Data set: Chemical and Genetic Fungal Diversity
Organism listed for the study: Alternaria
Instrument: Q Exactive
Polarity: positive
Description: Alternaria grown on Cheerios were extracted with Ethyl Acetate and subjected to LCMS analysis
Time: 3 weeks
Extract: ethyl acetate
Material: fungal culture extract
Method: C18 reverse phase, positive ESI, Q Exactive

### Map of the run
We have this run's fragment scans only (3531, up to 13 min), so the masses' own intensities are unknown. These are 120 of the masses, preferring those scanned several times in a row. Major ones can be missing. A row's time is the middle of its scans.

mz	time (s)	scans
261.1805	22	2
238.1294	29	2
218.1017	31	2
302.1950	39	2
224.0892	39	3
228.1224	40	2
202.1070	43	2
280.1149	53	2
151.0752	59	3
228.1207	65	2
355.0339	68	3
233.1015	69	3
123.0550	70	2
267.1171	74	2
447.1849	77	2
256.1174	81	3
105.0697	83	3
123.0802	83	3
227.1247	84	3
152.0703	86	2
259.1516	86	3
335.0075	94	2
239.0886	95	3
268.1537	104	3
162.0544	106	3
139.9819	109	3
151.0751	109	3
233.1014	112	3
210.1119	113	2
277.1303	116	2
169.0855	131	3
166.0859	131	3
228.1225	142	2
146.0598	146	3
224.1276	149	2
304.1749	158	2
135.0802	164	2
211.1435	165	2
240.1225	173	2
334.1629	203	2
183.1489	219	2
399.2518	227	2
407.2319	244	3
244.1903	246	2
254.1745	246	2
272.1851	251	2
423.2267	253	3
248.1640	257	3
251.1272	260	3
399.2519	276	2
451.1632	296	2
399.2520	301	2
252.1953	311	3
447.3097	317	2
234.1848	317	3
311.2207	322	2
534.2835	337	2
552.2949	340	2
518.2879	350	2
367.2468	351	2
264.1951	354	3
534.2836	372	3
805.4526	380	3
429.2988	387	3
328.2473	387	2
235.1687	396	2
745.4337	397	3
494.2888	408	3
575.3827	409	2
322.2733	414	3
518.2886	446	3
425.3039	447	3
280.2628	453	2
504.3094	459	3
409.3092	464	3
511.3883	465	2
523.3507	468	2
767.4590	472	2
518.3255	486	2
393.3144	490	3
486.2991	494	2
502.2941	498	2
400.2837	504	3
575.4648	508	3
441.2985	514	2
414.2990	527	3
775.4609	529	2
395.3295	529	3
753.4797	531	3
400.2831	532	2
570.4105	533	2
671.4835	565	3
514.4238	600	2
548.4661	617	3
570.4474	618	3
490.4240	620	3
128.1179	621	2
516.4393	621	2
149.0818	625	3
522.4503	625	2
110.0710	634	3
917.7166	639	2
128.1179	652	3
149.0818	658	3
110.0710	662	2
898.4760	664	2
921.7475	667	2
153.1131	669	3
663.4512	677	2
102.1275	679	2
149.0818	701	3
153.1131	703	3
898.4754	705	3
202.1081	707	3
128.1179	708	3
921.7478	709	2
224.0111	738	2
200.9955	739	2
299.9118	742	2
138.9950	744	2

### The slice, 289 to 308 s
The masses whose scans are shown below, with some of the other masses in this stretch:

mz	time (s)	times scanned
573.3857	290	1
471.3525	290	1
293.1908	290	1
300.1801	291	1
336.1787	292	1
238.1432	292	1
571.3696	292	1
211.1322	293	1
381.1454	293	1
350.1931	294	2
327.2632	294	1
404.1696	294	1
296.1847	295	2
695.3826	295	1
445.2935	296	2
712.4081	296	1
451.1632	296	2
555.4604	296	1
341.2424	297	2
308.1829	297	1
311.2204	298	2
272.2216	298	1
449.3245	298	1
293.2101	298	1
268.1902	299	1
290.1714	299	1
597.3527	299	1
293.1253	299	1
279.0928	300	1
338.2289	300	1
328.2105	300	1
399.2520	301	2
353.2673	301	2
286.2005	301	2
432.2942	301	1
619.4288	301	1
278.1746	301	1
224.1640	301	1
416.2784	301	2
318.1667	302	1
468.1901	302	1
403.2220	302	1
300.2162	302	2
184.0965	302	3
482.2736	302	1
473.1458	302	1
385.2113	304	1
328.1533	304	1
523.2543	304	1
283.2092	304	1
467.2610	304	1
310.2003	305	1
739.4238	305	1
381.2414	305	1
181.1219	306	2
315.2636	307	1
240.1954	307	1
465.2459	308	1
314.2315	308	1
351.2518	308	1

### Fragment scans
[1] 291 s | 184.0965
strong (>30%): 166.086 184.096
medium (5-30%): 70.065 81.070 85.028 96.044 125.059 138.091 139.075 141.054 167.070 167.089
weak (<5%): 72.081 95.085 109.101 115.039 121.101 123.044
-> C9H14NO3+; most likely C9H13NO3 as [M+H]+. No structure assigned.
Possible structures for C9H13NO3 [M+H]+ (probability): 3-Aipta, CC(=O)C1=C(O)C(C(C)C)NC1=O: 0.16 | not listed: 0.84
Annotated peaks: 184.096 C9H14NO3+ (precursor) | 167.070 C9H11O3+ (NH3 lost) | 166.086 C9H12NO2+ (H2O lost) | 141.054 C7H9O3+ (C2H5N lost) | 139.075 C8H11O2+ (CH3NO lost) | 138.091 C8H12NO+ (CH2O2 lost) | 125.059 C7H9O2+ (C2H5NO lost) | 115.039 C5H7O3+ (C4H7N lost) | 96.044 C5H6NO+ (C4H8O2 lost) | 95.085 C7H11+ (C2H3NO3 lost) | 85.028 C4H5O2+ (C5H9NO lost) | 81.070 C6H9+ (C3H5NO3 lost) | 70.065 C4H8N+ (C5H6O3 lost)

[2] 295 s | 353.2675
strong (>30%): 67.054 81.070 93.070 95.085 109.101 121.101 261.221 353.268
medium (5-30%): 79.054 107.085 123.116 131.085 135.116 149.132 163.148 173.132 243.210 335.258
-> Composition C21H37O4+; not identified further. Likely class: Fatty Acyls.
Annotated peaks: 353.268 C21H37O4+ (precursor) | 335.258 C21H35O3+ (H2O lost) | 261.221 C18H29O+ (C3H8O3 lost) | 243.210 C18H27+ | 173.132 C13H17+ | 163.148 C12H19+ (C9H18O4 lost) | 149.132 C11H17+ | 135.116 C10H15+ | 131.085 C10H11+ | 123.116 C9H15+ | 121.101 C9H13+ | 109.101 C8H13+ | 107.085 C8H11+ | 95.085 C7H11+ | 93.070 C7H9+ | 81.070 C6H9+ | 79.054 C6H7+ | 67.054 C5H7+

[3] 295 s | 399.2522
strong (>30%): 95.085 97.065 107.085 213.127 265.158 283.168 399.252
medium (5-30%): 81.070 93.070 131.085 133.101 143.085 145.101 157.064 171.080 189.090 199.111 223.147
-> Composition C25H35O4+; not identified further.
Annotated peaks: 399.252 C25H35O4+ (precursor) | 283.168 C19H23O2+ (C6H12O2 lost) | 265.158 C19H21O+ (C6H14O3 lost) | 223.147 C17H19+ (C8H16O4 lost) | 213.127 C15H17O+ (C10H18O3 lost) | 199.111 C14H15O+ | 189.090 C12H13O2+ | 171.080 C12H11O+ | 157.064 C11H9O+ | 145.101 C11H13+ | 143.085 C11H11+ | 133.101 C10H13+ | 131.085 C10H11+ | 107.085 C8H11+ | 97.065 C6H9O+ | 95.085 C7H11+ | 93.070 C7H9+ | 81.070 C6H9+

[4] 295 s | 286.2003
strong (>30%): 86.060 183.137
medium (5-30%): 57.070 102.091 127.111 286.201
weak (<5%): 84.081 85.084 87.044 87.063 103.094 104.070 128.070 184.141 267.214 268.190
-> Composition C15H28NO4+; not identified further. Likely class: Carboxylic acids and derivatives.
Annotated peaks: 286.201 C15H28NO4+ (precursor) | 183.137 C11H19O2+ (C4H9NO2 lost) | 127.111 C8H15O+ (C7H13NO3 lost) | 104.070 C4H10NO2+ (C11H18O2 lost) | 102.091 C5H12NO+ (C10H16O3 lost) | 86.060 C4H8NO+ | 84.081 C5H10N+ | 57.070 C4H9+

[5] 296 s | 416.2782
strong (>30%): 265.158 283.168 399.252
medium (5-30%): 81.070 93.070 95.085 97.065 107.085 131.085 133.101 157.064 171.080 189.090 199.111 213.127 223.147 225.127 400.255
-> Composition C25H38NO4+; not identified further.
Annotated peaks: 399.252 C25H35O4+ (NH3 lost) | 283.168 C19H23O2+ (C6H15NO2 lost) | 225.127 C16H17O+ (C9H21NO3 lost) | 223.147 C17H19+ (C8H19NO4 lost) | 213.127 C15H17O+ | 199.111 C14H15O+ | 189.090 C12H13O2+ | 171.080 C12H11O+ | 157.064 C11H9O+ | 133.101 C10H13+ | 131.085 C10H11+ | 107.085 C8H11+ | 97.065 C6H9O+ | 95.085 C7H11+ | 93.070 C7H9+ | 81.070 C6H9+

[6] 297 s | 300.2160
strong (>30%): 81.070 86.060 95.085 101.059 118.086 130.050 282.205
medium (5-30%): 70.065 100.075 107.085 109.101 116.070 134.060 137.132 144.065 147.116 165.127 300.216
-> C16H30NO4+; most likely C16H29NO4 as [M+H]+. No structure assigned.
Annotated peaks: 300.216 C16H30NO4+ (precursor) | 282.205 C16H28NO3+ (H2O lost) | 165.127 C11H17O+ (C5H13NO3 lost) | 147.116 C11H15+ | 144.065 C6H10NO3+ (C10H20O lost) | 137.132 C10H17+ (C6H13NO4 lost) | 134.060 C8H8NO+ | 130.050 C5H8NO3+ (C11H22O lost) | 118.086 C5H12NO2+ (C11H18O2 lost) | 116.070 C5H10NO2+ (C11H20O2 lost) | 109.101 C8H13+ (C8H17NO4 lost) | 107.085 C8H11+ (C8H19NO4 lost) | 101.059 C5H9O2+ (C11H21NO2 lost) | 100.075 C5H10NO+ | 95.085 C7H11+ | 86.060 C4H8NO+ | 81.070 C6H9+ | 70.065 C4H8N+

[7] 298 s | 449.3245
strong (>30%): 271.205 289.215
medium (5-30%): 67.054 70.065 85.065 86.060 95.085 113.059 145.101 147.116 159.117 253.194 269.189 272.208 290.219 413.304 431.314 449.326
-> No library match. No formula scored well. Mass differences fit H2O to 431.314, 2 H2O to 413.304. By mass alone: 159.117 C12H15+, 147.116 C11H15+, 145.101 C11H13+, 113.059 C6H9O2+, 95.085 C7H11+, 86.060 C4H8NO+, 85.065 C5H9O+, 70.065 C4H8N+, 67.054 C5H7+. Often a marker: 70.065 (proline immonium); isomers are possible.

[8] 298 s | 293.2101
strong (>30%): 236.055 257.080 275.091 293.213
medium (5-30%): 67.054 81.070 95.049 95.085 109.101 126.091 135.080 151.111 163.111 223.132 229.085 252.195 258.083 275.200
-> Composition C18H29O3+; not identified further.

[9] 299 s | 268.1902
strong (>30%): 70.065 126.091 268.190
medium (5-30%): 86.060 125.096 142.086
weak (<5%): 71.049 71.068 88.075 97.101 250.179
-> Composition C15H26NO3+; not identified further.
Annotated peaks: 268.190 C15H26NO3+ (precursor) | 142.086 C7H12NO2+ (C8H14O lost) | 126.091 C7H12NO+ (C8H14O2 lost) | 125.096 C8H13O+ (C7H13NO2 lost) | 86.060 C4H8NO+ (C11H18O2 lost) | 70.065 C4H8N+ (C11H18O3 lost)

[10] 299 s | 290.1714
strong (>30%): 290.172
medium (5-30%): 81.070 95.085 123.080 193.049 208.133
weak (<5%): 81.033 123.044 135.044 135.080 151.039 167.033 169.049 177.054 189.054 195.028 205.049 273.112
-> Composition C15H25NNaO3+; not identified further. Another ion of the same compound would help confirm this.
Annotated peaks: 290.172 C15H25NNaO3+ (precursor) | 208.133 C12H18NO2+ (C3H7NaO lost) | 151.039 C8H7O3+ | 135.080 C9H11O+ (C6H14NNaO2 lost) | 135.044 C8H7O2+ | 123.080 C8H11O+ (C7H14NNaO2 lost) | 123.044 C7H7O2+ (C8H18NNaO lost) | 95.085 C7H11+ (C8H14NNaO3 lost) | 81.070 C6H9+ | 81.033 C5H5O+

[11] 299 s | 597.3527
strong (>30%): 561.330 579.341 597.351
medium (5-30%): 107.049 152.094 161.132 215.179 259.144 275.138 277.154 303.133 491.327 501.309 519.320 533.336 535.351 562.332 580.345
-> Composition C34H49N2O7+; not identified further.
Annotated peaks: 597.351 C34H49N2O7+ (precursor) | 579.341 C34H47N2O6+ (H2O lost) | 561.330 C34H45N2O5+ (2 H2O lost) | 535.351 C33H47N2O4+ (CH2O3 lost) | 533.336 C33H45N2O4+ (CH2O2 + H2O lost) | 519.320 C32H43N2O4+ (C2H6O3 lost) | 501.309 C32H41N2O3+ | 491.327 C31H43N2O3+ (C3H6O4 lost) | 303.133 C16H19N2O4+ | 277.154 C15H21N2O3+ | 275.138 C15H19N2O3+ | 259.144 C15H19N2O2+ | 215.179 C16H23+ | 161.132 C12H17+ | 107.049 C7H7O+

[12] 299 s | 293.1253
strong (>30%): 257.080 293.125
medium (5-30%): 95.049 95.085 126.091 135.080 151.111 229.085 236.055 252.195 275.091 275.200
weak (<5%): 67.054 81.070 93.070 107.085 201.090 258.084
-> Ion formula probably C16H18N2NaO2+.
Possible structures for C16H18N2O2 [M+Na]+ (probability): ciproxifan, O=C(c1ccc(OCCCc2cnc[nH]2)cc1)C1CC1: 0.35 | bis(4-ethoxyphenyl)diazene, CCOc1ccc(N=Nc2ccc(OCC)cc2)cc1: 0.04 | not listed: 0.61
Annotated peaks: 293.125 C16H18N2NaO2+ (precursor) | 236.055 C12H9N2NaO2+• | 201.090 C13H13O2+ (C3H5N2Na lost) | 151.111 C10H15O+ (C6H3N2NaO lost) | 135.080 C9H11O+ (C7H7N2NaO lost) | 126.091 C7H12NO+ (C9H6NNaO lost) | 107.085 C8H11+ (C8H7N2NaO2 lost) | 95.085 C7H11+ (C9H7N2NaO2 lost) | 95.049 C6H7O+ (C10H11N2NaO lost) | 93.070 C7H9+ | 81.070 C6H9+ | 67.054 C5H7+

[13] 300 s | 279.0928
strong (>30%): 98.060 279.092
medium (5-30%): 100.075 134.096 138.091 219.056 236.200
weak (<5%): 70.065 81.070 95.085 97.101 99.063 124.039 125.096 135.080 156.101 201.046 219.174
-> Ion formula probably C18H16OP+. A better scan would help confirm this.

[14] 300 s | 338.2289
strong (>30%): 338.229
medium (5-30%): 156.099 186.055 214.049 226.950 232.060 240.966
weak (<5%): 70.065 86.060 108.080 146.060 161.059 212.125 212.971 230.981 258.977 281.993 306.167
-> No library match. No formula scored well. By mass alone: 108.080 C7H10N+, 86.060 C4H8NO+, 70.065 C4H8N+.

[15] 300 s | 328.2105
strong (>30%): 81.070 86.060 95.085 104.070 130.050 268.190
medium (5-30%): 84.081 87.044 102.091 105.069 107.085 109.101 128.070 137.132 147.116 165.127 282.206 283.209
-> Composition C17H30NO5+; not identified further.
Annotated peaks: 282.206 C16H28NO3+ (CH2O2 lost) | 268.190 C15H26NO3+ (C2H4O2 lost) | 165.127 C11H17O+ (C6H13NO4 lost) | 147.116 C11H15+ (C6H15NO5 lost) | 137.132 C10H17+ (C7H13NO5 lost) | 130.050 C5H8NO3+ (C12H22O2 lost) | 128.070 C6H10NO2+ | 109.101 C8H13+ | 107.085 C8H11+ | 105.069 C8H9+ | 104.070 C4H10NO2+ | 102.091 C5H12NO+ | 95.085 C7H11+ | 87.044 C4H7O2+ | 86.060 C4H8NO+ | 84.081 C5H10N+ | 81.070 C6H9+

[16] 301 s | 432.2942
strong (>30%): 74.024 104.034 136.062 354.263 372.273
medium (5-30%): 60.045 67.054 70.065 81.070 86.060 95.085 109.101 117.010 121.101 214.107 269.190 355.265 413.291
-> C22H42NO7+; most likely C22H41NO7 as [M+H]+. No structure assigned.
Possible structures for C22H41NO7 [M+H]+ (probability): Sphingofungin C, CCCCCCC(O)CCCCCCC=CC(OC(C)=O)C(O)C(O)C(N)C(=O)O: 0.21 | 4-acetyloxy-2-amino-3,5,14-trihydroxyicos-6-enoic acid, CCCCCCC(O)CCCCCCC=CC(O)C(OC(C)=O)C(O)C(N)C(=O)O: 0.04 | not listed: 0.75
Annotated peaks: 372.273 C20H38NO5+ (C2H4O2 lost) | 354.263 C20H36NO4+ (C2H6O3 lost) | 269.190 C19H25O+ | 214.107 C10H16NO4+ | 121.101 C9H13+ | 109.101 C8H13+ | 104.034 C3H6NO3+ | 95.085 C7H11+ | 86.060 C4H8NO+ | 81.070 C6H9+ | 74.024 C2H4NO2+ | 70.065 C4H8N+ | 67.054 C5H7+ | 60.045 C2H6NO+

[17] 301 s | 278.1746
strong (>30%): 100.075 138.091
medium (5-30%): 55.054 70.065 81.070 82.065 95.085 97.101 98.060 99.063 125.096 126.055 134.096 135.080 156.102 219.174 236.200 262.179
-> C16H24NO3+; most likely C16H23NO3 as [M+H]+. No structure assigned.
Annotated peaks: 219.174 C15H23O+ (CHNO2 lost) | 156.102 C8H14NO2+ (C8H10O lost) | 138.091 C8H12NO+ (C8H12O2 lost) | 135.080 C9H11O+ (C7H13NO2 lost) | 134.096 C9H12N+ (C7H12O3 lost) | 126.055 C6H8NO2+ (C10H16O lost) | 125.096 C8H13O+ (C8H11NO2 lost) | 100.075 C5H10NO+ (C11H14O2 lost) | 98.060 C5H8NO+ (C11H16O2 lost) | 97.101 C7H13+ (C9H11NO3 lost) | 95.085 C7H11+ (C9H13NO3 lost) | 82.065 C5H8N+ (C11H16O3 lost) | 81.070 C6H9+ (C10H15NO3 lost) | 70.065 C4H8N+ | 55.054 C4H7+

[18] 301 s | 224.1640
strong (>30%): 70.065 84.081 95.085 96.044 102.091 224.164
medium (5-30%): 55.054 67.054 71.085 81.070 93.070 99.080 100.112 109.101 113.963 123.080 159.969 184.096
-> Composition C13H22NO2+; not identified further.
Annotated peaks: 224.164 C13H22NO2+ (precursor) | 123.080 C8H11O+ (C5H11NO lost) | 109.101 C8H13+ (C5H9NO2 lost) | 102.091 C5H12NO+ (C8H10O lost) | 100.112 C6H14N+ (C7H8O2 lost) | 99.080 C6H11O+ (C7H11NO lost) | 96.044 C5H6NO+ (C8H16O lost) | 95.085 C7H11+ (C6H11NO2 lost) | 93.070 C7H9+ (C6H13NO2 lost) | 84.081 C5H10N+ (C8H12O2 lost) | 81.070 C6H9+ (C7H13NO2 lost) | 71.085 C5H11+ (C8H11NO2 lost) | 70.065 C4H8N+ (C9H14O2 lost) | 67.054 C5H7+ (C8H15NO2 lost) | 55.054 C4H7+ (C9H15NO2 lost)

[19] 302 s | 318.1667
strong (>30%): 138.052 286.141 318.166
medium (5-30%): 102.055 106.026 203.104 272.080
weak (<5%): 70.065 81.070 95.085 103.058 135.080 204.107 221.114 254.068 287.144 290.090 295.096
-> C16H25NNaO4+; most likely C16H25NO4 as [M+Na]+. No structure assigned.
Annotated peaks: 318.166 C16H25NNaO4+ (precursor) | 286.141 C15H21NNaO3+ (CH4O lost) | 221.114 C11H18NaO3+ (C5H7NO lost) | 203.104 C11H16NaO2+ (C5H9NO2 lost) | 138.052 C5H9NNaO2+ (C11H16O2 lost) | 135.080 C9H11O+ (C7H14NNaO3 lost) | 106.026 C4H5NNaO+ | 102.055 C4H8NO2+ | 95.085 C7H11+ | 81.070 C6H9+ | 70.065 C4H8N+

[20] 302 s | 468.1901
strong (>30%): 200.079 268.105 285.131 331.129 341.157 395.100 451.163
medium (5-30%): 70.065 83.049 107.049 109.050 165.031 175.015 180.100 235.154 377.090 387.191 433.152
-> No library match. No formula scored well. Mass differences fit NH3 to 451.163, H2O + NH3 to 433.152. By mass alone: 109.050 C3H9O4+, 107.049 C7H7O+, 83.049 C5H7O+, 70.065 C4H8N+. Often a marker: 70.065 (proline immonium); isomers are possible.

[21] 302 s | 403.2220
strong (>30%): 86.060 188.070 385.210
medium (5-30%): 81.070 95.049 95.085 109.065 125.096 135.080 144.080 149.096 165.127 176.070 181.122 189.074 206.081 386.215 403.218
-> Ion formula probably C22H31N2O5+.
Annotated peaks: 403.218 C22H31N2O5+ (precursor) | 385.210 C22H29N2O4+ (H2O lost) | 206.081 C11H12NO3+ (C11H19NO2 lost) | 188.070 C11H10NO2+ | 181.122 C11H17O2+ | 176.070 C10H10NO2+ | 165.127 C11H17O+ | 149.096 C10H13O+ | 144.080 C10H10N+ | 135.080 C9H11O+ | 125.096 C8H13O+ | 109.065 C7H9O+ | 95.085 C7H11+ | 95.049 C6H7O+ | 86.060 C4H8NO+ | 81.070 C6H9+

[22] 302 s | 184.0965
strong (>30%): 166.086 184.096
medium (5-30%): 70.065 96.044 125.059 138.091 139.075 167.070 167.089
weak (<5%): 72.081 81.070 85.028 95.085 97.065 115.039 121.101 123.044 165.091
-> Composition C9H14NO3+; not identified further.
Annotated peaks: 184.096 C9H14NO3+ (precursor) | 167.070 C9H11O3+ (NH3 lost) | 166.086 C9H12NO2+ (H2O lost) | 139.075 C8H11O2+ (CH3NO lost) | 138.091 C8H12NO+ (CH2O2 lost) | 125.059 C7H9O2+ (C2H5NO lost) | 115.039 C5H7O3+ (C4H7N lost) | 96.044 C5H6NO+ (C4H8O2 lost) | 81.070 C6H9+ (C3H5NO3 lost) | 70.065 C4H8N+ (C5H6O3 lost)

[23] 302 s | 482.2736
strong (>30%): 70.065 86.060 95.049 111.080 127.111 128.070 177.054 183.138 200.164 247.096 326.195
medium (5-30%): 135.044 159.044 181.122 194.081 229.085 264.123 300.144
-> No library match. Ranked ion formulas (unconfirmed): C25H40NO8+, score 0.88. Under C25H40NO8+: assigned ions: 326.195 C17H28NO5+, 300.144 C14H22NO6+, 264.123 C14H18NO4+, 247.096 C14H15O4+, 229.085 C14H13O3+, 200.164 C11H22NO2+, 194.081 C10H12NO3+, 183.138 C11H19O2+, 181.122 C11H17O2+, 177.054 C10H9O3+, 159.044 C10H7O2+, 135.044 C8H7O2+, 127.111 C8H15O+, 111.080 C7H11O+, 95.049 C6H7O+.

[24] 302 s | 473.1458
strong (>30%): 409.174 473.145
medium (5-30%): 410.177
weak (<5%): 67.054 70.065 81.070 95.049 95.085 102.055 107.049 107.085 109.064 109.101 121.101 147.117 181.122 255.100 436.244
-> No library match. Ranked ion formulas (unconfirmed): C24H26ClN2O6+, score 0.17.

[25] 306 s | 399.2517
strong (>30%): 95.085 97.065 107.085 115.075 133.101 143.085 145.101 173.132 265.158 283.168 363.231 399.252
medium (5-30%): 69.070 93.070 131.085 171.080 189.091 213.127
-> Composition C25H35O4+; not identified further.
Annotated peaks: 399.252 C25H35O4+ (precursor) | 363.231 C25H31O2+ (2 H2O lost) | 283.168 C19H23O2+ (C6H12O2 lost) | 265.158 C19H21O+ (C6H14O3 lost) | 213.127 C15H17O+ (C10H18O3 lost) | 189.091 C12H13O2+ | 173.132 C13H17+ | 171.080 C12H11O+ | 145.101 C11H13+ | 143.085 C11H11+ | 133.101 C10H13+ | 131.085 C10H11+ | 115.075 C6H11O2+ | 107.085 C8H11+ | 97.065 C6H9O+ | 95.085 C7H11+ | 93.070 C7H9+ | 69.070 C5H9+

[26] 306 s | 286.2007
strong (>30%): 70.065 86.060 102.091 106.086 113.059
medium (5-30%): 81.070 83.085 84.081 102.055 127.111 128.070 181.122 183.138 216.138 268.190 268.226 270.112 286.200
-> Composition C15H28NO4+; not identified further.
Annotated peaks: 286.200 C15H28NO4+ (precursor) | 268.190 C15H26NO3+ (H2O lost) | 216.138 C14H18NO+ | 183.138 C11H19O2+ (C4H9NO2 lost) | 181.122 C11H17O2+ (C4H11NO2 lost) | 128.070 C6H10NO2+ (C9H18O2 lost) | 127.111 C8H15O+ (C7H13NO3 lost) | 113.059 C6H9O2+ (C9H19NO2 lost) | 106.086 C4H12NO2+ (C11H16O2 lost) | 102.091 C5H12NO+ (C10H16O3 lost) | 102.055 C4H8NO2+ (C11H20O2 lost) | 86.060 C4H8NO+ | 84.081 C5H10N+ | 83.085 C6H11+ | 81.070 C6H9+ | 70.065 C4H8N+

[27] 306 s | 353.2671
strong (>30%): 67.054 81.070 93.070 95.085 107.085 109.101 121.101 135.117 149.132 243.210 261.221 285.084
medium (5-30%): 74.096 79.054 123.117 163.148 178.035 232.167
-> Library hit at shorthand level: MG 18:3 | C21H36O4 | [M+H]+. Belongs to monoacylglycerol.
Annotated peaks: 261.221 C18H29O+ (C3H8O3 lost) | 243.210 C18H27+ | 163.148 C12H19+ (C9H18O4 lost) | 149.132 C11H17+ | 135.117 C10H15+ | 123.117 C9H15+ | 121.101 C9H13+ | 109.101 C8H13+ | 107.085 C8H11+ | 95.085 C7H11+ | 93.070 C7H9+ | 81.070 C6H9+ | 79.054 C6H7+ | 67.054 C5H7+

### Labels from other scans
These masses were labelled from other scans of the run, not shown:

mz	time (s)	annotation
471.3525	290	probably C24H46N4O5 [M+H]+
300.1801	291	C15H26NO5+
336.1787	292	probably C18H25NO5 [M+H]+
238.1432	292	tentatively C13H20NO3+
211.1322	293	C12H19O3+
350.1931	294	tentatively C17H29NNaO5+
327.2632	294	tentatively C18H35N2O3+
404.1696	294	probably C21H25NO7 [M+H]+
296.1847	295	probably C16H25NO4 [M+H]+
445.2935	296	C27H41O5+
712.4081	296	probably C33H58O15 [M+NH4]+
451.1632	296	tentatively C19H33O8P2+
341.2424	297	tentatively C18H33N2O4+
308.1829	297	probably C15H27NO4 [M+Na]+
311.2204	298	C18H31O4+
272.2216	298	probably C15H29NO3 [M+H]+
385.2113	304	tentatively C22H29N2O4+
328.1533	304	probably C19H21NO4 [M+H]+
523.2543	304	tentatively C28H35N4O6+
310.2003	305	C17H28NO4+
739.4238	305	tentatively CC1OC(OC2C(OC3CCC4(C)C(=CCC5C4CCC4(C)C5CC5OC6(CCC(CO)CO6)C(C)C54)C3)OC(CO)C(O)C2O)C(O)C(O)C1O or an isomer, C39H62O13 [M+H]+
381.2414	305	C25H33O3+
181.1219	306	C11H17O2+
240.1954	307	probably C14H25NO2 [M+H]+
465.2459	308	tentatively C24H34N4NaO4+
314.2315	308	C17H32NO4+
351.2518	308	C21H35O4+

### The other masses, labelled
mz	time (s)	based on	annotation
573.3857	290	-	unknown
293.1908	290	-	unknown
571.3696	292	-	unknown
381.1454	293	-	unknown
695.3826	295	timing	probably [M+H]+ of the molecule that gives 712.4081 (C33H58O15)
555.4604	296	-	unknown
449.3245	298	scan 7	unknown
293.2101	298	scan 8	probably C18H29O3+
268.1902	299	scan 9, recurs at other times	C15H26NO3+ (perhaps background, or a peak's tail)
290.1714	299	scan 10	probably C15H25NNaO3+
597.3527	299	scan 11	C34H49N2O7+
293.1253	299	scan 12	tentatively C16H18N2NaO2+
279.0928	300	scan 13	tentatively C18H16OP+
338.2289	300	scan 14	unknown
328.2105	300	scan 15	C17H30NO5+
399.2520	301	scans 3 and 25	C25H35O4+
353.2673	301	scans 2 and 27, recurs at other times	putatively MG 18:3, C21H36O4 [M+H]+ (perhaps background, or a peak's tail)
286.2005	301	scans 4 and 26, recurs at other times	C15H28NO4+ (perhaps background, or a peak's tail)
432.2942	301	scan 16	probably C22H41NO7 [M+H]+
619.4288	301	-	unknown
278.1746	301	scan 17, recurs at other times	probably C16H23NO3 [M+H]+ (perhaps background, or a peak's tail)
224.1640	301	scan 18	C13H22NO2+
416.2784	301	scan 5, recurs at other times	C25H38NO4+ (perhaps background, or a peak's tail)
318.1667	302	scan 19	probably C16H25NO4 [M+Na]+
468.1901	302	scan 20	unknown
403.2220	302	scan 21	tentatively C22H31N2O5+
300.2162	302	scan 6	probably C16H29NO4 [M+H]+
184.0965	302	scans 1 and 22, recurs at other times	probably C9H13NO3 [M+H]+ (perhaps background, or a peak's tail)
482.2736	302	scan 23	unknown
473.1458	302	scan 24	unknown
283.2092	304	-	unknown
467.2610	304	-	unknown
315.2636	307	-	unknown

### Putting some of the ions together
- At 296 s, 2 masses probably come from one molecule, C33H58O15: 712.4081 [M+NH4]+ and 695.3826 [M+H]+.